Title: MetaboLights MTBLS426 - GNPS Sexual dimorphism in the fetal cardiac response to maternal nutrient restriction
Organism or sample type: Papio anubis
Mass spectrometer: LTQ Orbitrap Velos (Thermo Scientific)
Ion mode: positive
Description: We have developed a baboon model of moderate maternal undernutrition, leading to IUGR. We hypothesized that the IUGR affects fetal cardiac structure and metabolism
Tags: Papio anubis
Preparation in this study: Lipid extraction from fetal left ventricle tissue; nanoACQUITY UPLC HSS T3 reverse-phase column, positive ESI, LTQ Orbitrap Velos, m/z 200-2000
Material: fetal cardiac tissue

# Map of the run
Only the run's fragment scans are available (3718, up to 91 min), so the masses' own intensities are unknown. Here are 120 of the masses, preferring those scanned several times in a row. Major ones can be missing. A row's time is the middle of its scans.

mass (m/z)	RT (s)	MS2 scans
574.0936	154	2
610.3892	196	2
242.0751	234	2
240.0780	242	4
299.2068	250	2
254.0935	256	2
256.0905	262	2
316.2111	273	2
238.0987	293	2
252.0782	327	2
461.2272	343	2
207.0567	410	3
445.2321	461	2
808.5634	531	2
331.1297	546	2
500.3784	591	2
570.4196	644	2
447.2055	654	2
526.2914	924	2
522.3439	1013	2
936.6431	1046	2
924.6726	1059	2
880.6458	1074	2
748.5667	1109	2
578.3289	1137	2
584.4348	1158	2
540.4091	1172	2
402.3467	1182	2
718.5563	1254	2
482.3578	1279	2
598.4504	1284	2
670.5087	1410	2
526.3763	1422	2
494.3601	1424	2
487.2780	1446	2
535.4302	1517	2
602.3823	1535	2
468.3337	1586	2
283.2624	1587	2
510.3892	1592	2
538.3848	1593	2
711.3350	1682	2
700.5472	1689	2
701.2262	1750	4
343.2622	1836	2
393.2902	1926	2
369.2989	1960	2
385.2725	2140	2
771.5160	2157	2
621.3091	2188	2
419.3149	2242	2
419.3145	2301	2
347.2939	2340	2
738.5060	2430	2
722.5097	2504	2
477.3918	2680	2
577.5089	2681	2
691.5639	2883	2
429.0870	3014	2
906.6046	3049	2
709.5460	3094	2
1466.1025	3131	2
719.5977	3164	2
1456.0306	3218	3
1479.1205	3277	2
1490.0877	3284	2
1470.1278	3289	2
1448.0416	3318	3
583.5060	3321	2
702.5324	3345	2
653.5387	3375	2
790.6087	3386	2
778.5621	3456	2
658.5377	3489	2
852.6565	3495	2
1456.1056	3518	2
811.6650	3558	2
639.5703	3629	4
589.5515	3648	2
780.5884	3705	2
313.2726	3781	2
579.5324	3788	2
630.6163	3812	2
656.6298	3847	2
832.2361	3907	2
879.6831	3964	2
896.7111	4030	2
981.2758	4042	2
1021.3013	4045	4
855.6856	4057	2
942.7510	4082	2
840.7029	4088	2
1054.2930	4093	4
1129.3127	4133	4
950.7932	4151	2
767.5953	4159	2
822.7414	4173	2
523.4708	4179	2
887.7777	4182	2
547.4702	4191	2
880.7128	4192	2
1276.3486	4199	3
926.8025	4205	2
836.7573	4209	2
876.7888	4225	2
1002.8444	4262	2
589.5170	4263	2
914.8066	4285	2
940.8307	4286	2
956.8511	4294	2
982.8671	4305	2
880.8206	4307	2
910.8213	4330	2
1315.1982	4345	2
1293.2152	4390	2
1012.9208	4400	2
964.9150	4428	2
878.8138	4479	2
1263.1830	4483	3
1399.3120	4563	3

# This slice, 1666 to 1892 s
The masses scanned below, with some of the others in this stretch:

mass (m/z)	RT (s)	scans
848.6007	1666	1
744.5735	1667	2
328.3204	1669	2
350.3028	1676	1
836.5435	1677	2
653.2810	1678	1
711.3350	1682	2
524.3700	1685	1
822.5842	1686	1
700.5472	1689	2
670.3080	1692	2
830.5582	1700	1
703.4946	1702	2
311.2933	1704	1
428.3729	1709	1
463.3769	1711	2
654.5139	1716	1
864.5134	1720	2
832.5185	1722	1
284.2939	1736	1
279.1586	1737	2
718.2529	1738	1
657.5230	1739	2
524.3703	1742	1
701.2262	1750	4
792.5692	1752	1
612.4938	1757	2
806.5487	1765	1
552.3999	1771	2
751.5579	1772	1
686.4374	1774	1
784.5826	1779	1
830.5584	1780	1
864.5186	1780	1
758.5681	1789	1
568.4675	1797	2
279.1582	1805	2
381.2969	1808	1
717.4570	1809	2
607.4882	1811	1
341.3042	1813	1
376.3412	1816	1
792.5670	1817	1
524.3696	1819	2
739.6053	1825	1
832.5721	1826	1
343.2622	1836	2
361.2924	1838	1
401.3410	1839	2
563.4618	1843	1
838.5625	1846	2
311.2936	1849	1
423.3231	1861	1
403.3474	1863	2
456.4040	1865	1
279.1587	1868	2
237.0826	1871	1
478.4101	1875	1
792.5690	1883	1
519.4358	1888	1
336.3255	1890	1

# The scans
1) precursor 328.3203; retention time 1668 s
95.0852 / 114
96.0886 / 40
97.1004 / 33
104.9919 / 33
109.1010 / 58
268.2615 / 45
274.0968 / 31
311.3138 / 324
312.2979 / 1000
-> Fragments: 109.1010 C8H13+, 95.0852 C7H11+. Ion formula probably C20H42NO2+. Much of the strong signal is not assigned to this ion.

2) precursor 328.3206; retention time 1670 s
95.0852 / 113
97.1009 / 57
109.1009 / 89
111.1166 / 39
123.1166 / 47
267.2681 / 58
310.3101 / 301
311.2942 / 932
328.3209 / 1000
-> Losses from the precursor: NH3 to 311.2942, H2O to 310.3101. Assigned ions: 311.2942 C20H39O2+, 310.3101 C20H40NO+, 109.1009 C8H13+, 95.0852 C7H11+. Likely NAE 18:0, CCCCCCCCCCCCCCCCCC(=O)NCCO or a close isomer (C20H41NO2, [M+H]+). Likely class: Organonitrogen compounds.

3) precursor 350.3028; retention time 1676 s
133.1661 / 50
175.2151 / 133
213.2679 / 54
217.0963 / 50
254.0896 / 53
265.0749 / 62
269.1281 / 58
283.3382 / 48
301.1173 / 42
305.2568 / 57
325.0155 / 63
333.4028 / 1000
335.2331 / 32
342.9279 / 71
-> Ion formula probably C20H41NNaO2+. Another ion of the same compound would help confirm this. Much of the strong signal is not assigned to this ion.

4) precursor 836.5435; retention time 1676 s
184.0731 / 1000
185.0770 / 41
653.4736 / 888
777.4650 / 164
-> Fragments: 777.4650 C43H70O10P+, 184.0731 C5H15NO4P+. Tentatively CCCc1oc(CCCCCCCCC(=O)OCC(COP(=O)([O-])OCC[N+](C)(C)C)OC(=O)CCCC=CCC=CCC=CCC=CCCCCCO)c(C)c1C or a related isomer (C46H78NO10P, [M+H]+). Likely class: Glycerophospholipids.

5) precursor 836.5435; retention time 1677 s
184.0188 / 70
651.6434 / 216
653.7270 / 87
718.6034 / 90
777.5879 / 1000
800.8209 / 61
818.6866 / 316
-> Ion formula C46H79NO10P+; adduct and structure open. This scan alone may not settle the call. Much of the strong signal is not assigned to this ion.

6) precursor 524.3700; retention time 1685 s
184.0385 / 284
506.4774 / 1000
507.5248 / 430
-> Ion formula probably C26H55NO7P+. Much of the strong signal is not assigned to this ion.

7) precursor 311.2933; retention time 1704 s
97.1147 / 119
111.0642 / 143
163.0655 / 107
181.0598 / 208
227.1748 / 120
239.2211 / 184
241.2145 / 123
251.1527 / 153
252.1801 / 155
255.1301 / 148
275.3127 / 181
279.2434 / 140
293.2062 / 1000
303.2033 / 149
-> Ion formula probably C20H39O2+. Much of the strong signal is not assigned to this ion.

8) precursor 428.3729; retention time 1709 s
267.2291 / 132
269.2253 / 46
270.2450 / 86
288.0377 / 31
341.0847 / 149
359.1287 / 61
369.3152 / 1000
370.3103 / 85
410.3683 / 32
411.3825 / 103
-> Ion formula probably C25H50NO4+. Much of the strong signal is not assigned to this ion.

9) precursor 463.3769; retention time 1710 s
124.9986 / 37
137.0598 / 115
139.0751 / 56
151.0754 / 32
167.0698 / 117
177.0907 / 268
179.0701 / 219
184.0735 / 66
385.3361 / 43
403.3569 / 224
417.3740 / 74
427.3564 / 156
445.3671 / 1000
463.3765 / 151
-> C29H51O4+; most likely C29H50O4 as [M+H]+. No structure assigned.
Possible structures for C29H50O4 [M+H]+ (probability):
- CC1=C(C)C(=O)C2(CCC(C)(O)CCCC(C)CCCC(C)CCCC(C)C)OC2(C)C1=O: 0.12
- Alpha-Tocospiro A, CC(=O)C1(O)C(C)=C(C)C(=O)C12CCC(C)(CCCC(C)CCCC(C)CCCC(C)C)O2: 0.11
- CC1=C(CCC(C)(O)CCCC(C)CCCC(C)CCCC(C)C)C(=O)C2(C)OC2(C)C1=O: 0.11
- CC(=O)C12OC(C)(CCCC(C)CCCC(C)CCCC(C)C)CCC1(O)C(=O)C(C)=C2C: 0.05
- CC1=C2CCC(C)(CCCC(C)CCCC(C)CCCC(C)C)OC23OC3(C)C(C)(O)C1=O: 0.03
- something else: 0.58

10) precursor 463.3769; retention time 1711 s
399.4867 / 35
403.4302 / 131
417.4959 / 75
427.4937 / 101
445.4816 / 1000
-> Ion formula C29H51O4+; adduct and structure open. This scan alone may not settle the call. Much of the strong signal is not assigned to this ion.

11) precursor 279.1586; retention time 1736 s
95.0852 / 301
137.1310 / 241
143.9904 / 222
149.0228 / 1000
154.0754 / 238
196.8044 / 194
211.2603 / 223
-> C16H23O4+; most likely C16H22O4 as [M+H]+. No structure assigned.

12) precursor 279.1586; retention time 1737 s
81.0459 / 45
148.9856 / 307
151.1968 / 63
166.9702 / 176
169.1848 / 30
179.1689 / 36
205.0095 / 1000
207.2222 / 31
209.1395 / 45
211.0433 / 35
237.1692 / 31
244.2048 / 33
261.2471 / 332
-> Ion formula C16H23O4+; adduct and structure open. This scan alone may not settle the call. Much of the strong signal is not assigned to this ion.

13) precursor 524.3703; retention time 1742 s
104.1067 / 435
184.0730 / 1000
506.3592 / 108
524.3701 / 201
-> Lipid: LPC 18:0 (C26H54NO7P, [M+H]+).

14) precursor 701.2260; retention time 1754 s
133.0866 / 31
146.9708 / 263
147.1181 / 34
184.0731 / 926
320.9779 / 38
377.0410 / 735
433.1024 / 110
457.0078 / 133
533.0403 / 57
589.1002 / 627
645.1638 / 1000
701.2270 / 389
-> Losses from the precursor: C4H8 to 645.1638. Candidate ion formulas, none certain: C34H39FN2O11P+, score 0.81. The first would be C34H38FN2O11P as [M+H]+. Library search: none.

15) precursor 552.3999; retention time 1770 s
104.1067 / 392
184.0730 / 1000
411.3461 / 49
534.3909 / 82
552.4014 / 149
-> Assigned product ions: 184.0730 C5H15NO4P+, 104.1067 C5H14NO+. Lipid: LPC 20:0 (C28H58NO7P, [M+H]+). The spectrum gives chain length, not branching or attachment site.

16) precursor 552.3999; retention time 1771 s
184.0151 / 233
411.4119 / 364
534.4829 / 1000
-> Ion formula C28H59NO7P+; adduct and structure open. This scan alone may not settle the call. Much of the strong signal is not assigned to this ion.

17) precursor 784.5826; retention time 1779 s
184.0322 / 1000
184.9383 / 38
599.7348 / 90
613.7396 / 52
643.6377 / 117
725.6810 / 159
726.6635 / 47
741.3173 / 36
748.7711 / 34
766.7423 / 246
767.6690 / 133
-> Ion formula probably C44H83NO8P+.

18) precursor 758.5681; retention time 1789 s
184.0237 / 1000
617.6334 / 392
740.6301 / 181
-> Tentatively the lipid PC 34:2 (C42H80NO8P, [M+H]+).

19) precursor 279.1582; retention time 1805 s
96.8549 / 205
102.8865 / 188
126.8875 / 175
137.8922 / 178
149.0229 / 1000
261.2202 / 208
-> C16H23O4+; most likely C16H22O4 as [M+H]+. No structure assigned. Likely class: Benzene and substituted derivatives.
Possible structures for C16H22O4 [M+H]+ (probability):
- Octyl hydrogen phthalate, CCCCCCCCOC(=O)c1ccccc1C(=O)O: 0.19
- Dibutyl phthalate, CCCCOC(=O)c1ccccc1C(=O)OCCCC: 0.05
- Diisobutyl phthalate, CC(C)COC(=O)c1ccccc1C(=O)OCC(C)C: 0.05
- something else: 0.71

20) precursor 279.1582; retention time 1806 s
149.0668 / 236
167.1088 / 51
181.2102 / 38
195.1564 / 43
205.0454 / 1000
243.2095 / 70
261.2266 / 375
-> Ion formula C16H23O4+; adduct and structure open. This scan alone may not settle the call. Much of the strong signal is not assigned to this ion.

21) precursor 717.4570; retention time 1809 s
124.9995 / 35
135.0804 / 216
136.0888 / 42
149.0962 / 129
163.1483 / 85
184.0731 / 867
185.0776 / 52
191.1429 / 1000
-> Fragments with one fitting formula: 163.1483 C12H19+, 149.0962 C10H13O+, 135.0804 C9H11O+. Candidate ion formulas, none certain: C40H66N2O7P+, score 0.13. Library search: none.

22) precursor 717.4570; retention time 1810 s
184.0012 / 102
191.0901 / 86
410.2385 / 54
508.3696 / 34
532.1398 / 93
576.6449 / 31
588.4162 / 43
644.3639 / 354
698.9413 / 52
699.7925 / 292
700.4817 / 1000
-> Ion formula probably C42H61N4O6+. This scan alone may not settle the call. Much of the strong signal is not assigned to this ion.

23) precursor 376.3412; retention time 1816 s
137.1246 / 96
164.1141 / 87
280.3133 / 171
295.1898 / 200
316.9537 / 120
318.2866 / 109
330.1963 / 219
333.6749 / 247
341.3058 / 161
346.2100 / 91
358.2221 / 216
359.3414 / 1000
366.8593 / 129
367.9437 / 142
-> Losses from the precursor: H2O + NH3 to 341.3058. Ion formula probably C21H46NO4+. Much of the strong signal is not assigned to this ion.

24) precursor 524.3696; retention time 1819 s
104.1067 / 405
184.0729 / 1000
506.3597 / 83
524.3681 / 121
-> Lipid: LPC 18:0 (C26H54NO7P, [M+H]+). Branching and the place of the chain on the backbone are not determined.

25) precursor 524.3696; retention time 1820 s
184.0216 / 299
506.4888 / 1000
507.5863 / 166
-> Ion formula C26H55NO7P+; adduct and structure open. This scan alone may not settle the call. Much of the strong signal is not assigned to this ion.

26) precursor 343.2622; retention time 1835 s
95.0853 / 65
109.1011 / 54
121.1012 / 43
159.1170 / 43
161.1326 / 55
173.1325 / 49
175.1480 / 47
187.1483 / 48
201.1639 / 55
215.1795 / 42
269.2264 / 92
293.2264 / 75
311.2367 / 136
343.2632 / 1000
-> Losses from the precursor: CH4O to 311.2367. Tentatively the lipid FA 22:6 methyl ester (C23H34O2, [M+H]+).

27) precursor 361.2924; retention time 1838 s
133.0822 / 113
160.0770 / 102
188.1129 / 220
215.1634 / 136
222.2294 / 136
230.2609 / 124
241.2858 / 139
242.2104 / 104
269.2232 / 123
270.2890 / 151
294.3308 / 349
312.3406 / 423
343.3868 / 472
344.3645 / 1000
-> Formula: undetermined. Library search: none.

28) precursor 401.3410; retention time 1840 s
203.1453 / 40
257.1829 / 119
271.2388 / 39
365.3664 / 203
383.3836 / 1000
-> Ion formula C27H45O2+; adduct and structure open. This scan alone may not settle the call. Much of the strong signal is not assigned to this ion.

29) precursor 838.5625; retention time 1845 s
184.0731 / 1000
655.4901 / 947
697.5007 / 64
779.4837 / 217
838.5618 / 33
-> Ion formula probably C46H81NO10P+.

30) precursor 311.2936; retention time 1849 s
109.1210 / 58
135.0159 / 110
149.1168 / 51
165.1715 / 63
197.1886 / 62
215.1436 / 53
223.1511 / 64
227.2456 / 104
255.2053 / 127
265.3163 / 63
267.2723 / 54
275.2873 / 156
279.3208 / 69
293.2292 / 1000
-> Ion formula probably C20H39O2+. Much of the strong signal is not assigned to this ion.

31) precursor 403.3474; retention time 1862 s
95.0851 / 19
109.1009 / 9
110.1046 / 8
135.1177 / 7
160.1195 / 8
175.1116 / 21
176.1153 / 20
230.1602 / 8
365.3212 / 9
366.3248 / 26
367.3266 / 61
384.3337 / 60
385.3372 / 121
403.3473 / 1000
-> Losses from the precursor: H2O to 385.3372, 2 H2O to 367.3266. Fragments with one fitting formula: 109.1009 C8H13+, 95.0851 C7H11+. Formula: undetermined. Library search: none.

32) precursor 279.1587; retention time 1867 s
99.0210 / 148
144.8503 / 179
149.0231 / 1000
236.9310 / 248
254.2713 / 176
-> C16H23O4+; most likely C16H22O4 as [M+H]+. No structure assigned.
Possible structures for C16H22O4 [M+H]+ (probability):
- Octyl hydrogen phthalate, CCCCCCCCOC(=O)c1ccccc1C(=O)O: 0.26
- Dibutyl phthalate, CCCCOC(=O)c1ccccc1C(=O)OCCCC: 0.04
- Diisobutyl phthalate, CC(C)COC(=O)c1ccccc1C(=O)OCC(C)C: 0.04
- something else: 0.66

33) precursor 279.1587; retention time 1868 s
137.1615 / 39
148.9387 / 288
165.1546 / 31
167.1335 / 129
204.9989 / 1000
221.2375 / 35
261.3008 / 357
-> Ion formula probably C16H23O4+. This scan alone may not settle the call. Much of the strong signal is not assigned to this ion.

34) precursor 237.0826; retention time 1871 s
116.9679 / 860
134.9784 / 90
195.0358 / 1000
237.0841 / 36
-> Reads as inorganic or metal-containing ion.

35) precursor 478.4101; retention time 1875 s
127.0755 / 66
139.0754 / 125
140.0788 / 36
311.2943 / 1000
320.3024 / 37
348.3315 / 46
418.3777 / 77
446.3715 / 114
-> Fragments with one fitting formula: 127.0755 C7H11O2+. Formula: undetermined. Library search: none.

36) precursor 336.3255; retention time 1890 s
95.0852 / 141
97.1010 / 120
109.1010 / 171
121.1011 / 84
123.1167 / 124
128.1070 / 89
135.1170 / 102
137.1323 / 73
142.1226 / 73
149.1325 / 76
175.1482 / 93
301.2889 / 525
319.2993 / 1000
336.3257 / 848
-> Fragment formulas: 319.2993 C22H39O+, 301.2889 C22H37+, 109.1010 C8H13+. Ion formula C22H42NO+; adduct and structure open.

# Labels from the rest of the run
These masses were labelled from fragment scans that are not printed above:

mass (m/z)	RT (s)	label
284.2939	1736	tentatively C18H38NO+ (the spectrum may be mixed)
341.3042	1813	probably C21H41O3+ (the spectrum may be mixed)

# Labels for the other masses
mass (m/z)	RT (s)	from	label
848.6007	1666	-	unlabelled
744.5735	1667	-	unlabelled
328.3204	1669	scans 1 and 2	likely NAE 18:0 or an isomer, C20H41NO2 [M+H]+
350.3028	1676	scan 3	tentatively C20H41NNaO2+ (the spectrum may be mixed)
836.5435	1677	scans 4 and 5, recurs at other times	tentatively CCCc1oc(CCCCCCCCC(=O)OCC(COP(=O)([O-])OCC[N+](C)(C)C)OC(=O)CCCC=CCC=CCC=CCC=CCCCCCO)c(C)c1C or an isomer, C46H78NO10P [M+H]+ (perhaps background, or a peak's tail)
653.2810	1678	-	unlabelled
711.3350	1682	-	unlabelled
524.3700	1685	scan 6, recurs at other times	tentatively C26H55NO7P+ (the spectrum may be mixed) (perhaps background, or a peak's tail)
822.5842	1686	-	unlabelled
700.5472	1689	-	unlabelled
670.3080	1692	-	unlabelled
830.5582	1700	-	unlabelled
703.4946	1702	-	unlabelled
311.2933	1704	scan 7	tentatively C20H39O2+ (the spectrum may be mixed)
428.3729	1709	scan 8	tentatively C25H50NO4+ (the spectrum may be mixed)
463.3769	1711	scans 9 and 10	probably C29H50O4 [M+H]+
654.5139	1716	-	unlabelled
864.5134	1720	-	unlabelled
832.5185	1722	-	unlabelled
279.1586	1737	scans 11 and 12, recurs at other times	probably C16H22O4 [M+H]+ (perhaps background, or a peak's tail)
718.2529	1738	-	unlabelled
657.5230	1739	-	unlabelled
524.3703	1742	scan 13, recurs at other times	LPC 18:0, C26H54NO7P [M+H]+ (perhaps background, or a peak's tail)
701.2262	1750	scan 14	unlabelled
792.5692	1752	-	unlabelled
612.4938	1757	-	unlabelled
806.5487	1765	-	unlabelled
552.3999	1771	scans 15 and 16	LPC 20:0, C28H58NO7P [M+H]+
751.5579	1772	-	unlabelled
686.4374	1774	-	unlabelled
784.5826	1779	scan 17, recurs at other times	tentatively C44H83NO8P+ (perhaps background, or a peak's tail)
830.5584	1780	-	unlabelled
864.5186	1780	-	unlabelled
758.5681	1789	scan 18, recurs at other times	tentatively PC 34:2, C42H80NO8P [M+H]+ (perhaps background, or a peak's tail)
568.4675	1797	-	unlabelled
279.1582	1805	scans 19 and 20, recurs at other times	probably C16H22O4 [M+H]+ (perhaps background, or a peak's tail)
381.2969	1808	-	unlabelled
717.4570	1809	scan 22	tentatively C42H61N4O6+ (the spectrum may be mixed)
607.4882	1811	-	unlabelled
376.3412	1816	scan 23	tentatively C21H46NO4+ (the spectrum may be mixed)
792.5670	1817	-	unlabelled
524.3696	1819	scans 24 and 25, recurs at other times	LPC 18:0, C26H54NO7P [M+H]+ (perhaps background, or a peak's tail)
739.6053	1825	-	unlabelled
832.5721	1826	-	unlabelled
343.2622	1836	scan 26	tentatively FA 22:6 methyl ester, C23H34O2 [M+H]+
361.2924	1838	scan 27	unlabelled
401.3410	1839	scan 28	probably C27H45O2+ (the spectrum may be mixed)
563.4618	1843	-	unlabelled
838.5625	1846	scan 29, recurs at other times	tentatively C46H81NO10P+ (perhaps background, or a peak's tail)
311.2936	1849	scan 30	tentatively C20H39O2+ (the spectrum may be mixed)
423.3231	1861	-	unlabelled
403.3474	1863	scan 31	unlabelled
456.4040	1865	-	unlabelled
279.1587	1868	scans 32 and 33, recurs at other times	probably C16H22O4 [M+H]+ (perhaps background, or a peak's tail)
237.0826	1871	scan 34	probably an inorganic or metal-containing ion
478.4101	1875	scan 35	unlabelled
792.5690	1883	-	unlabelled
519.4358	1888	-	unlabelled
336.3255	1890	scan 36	C22H42NO+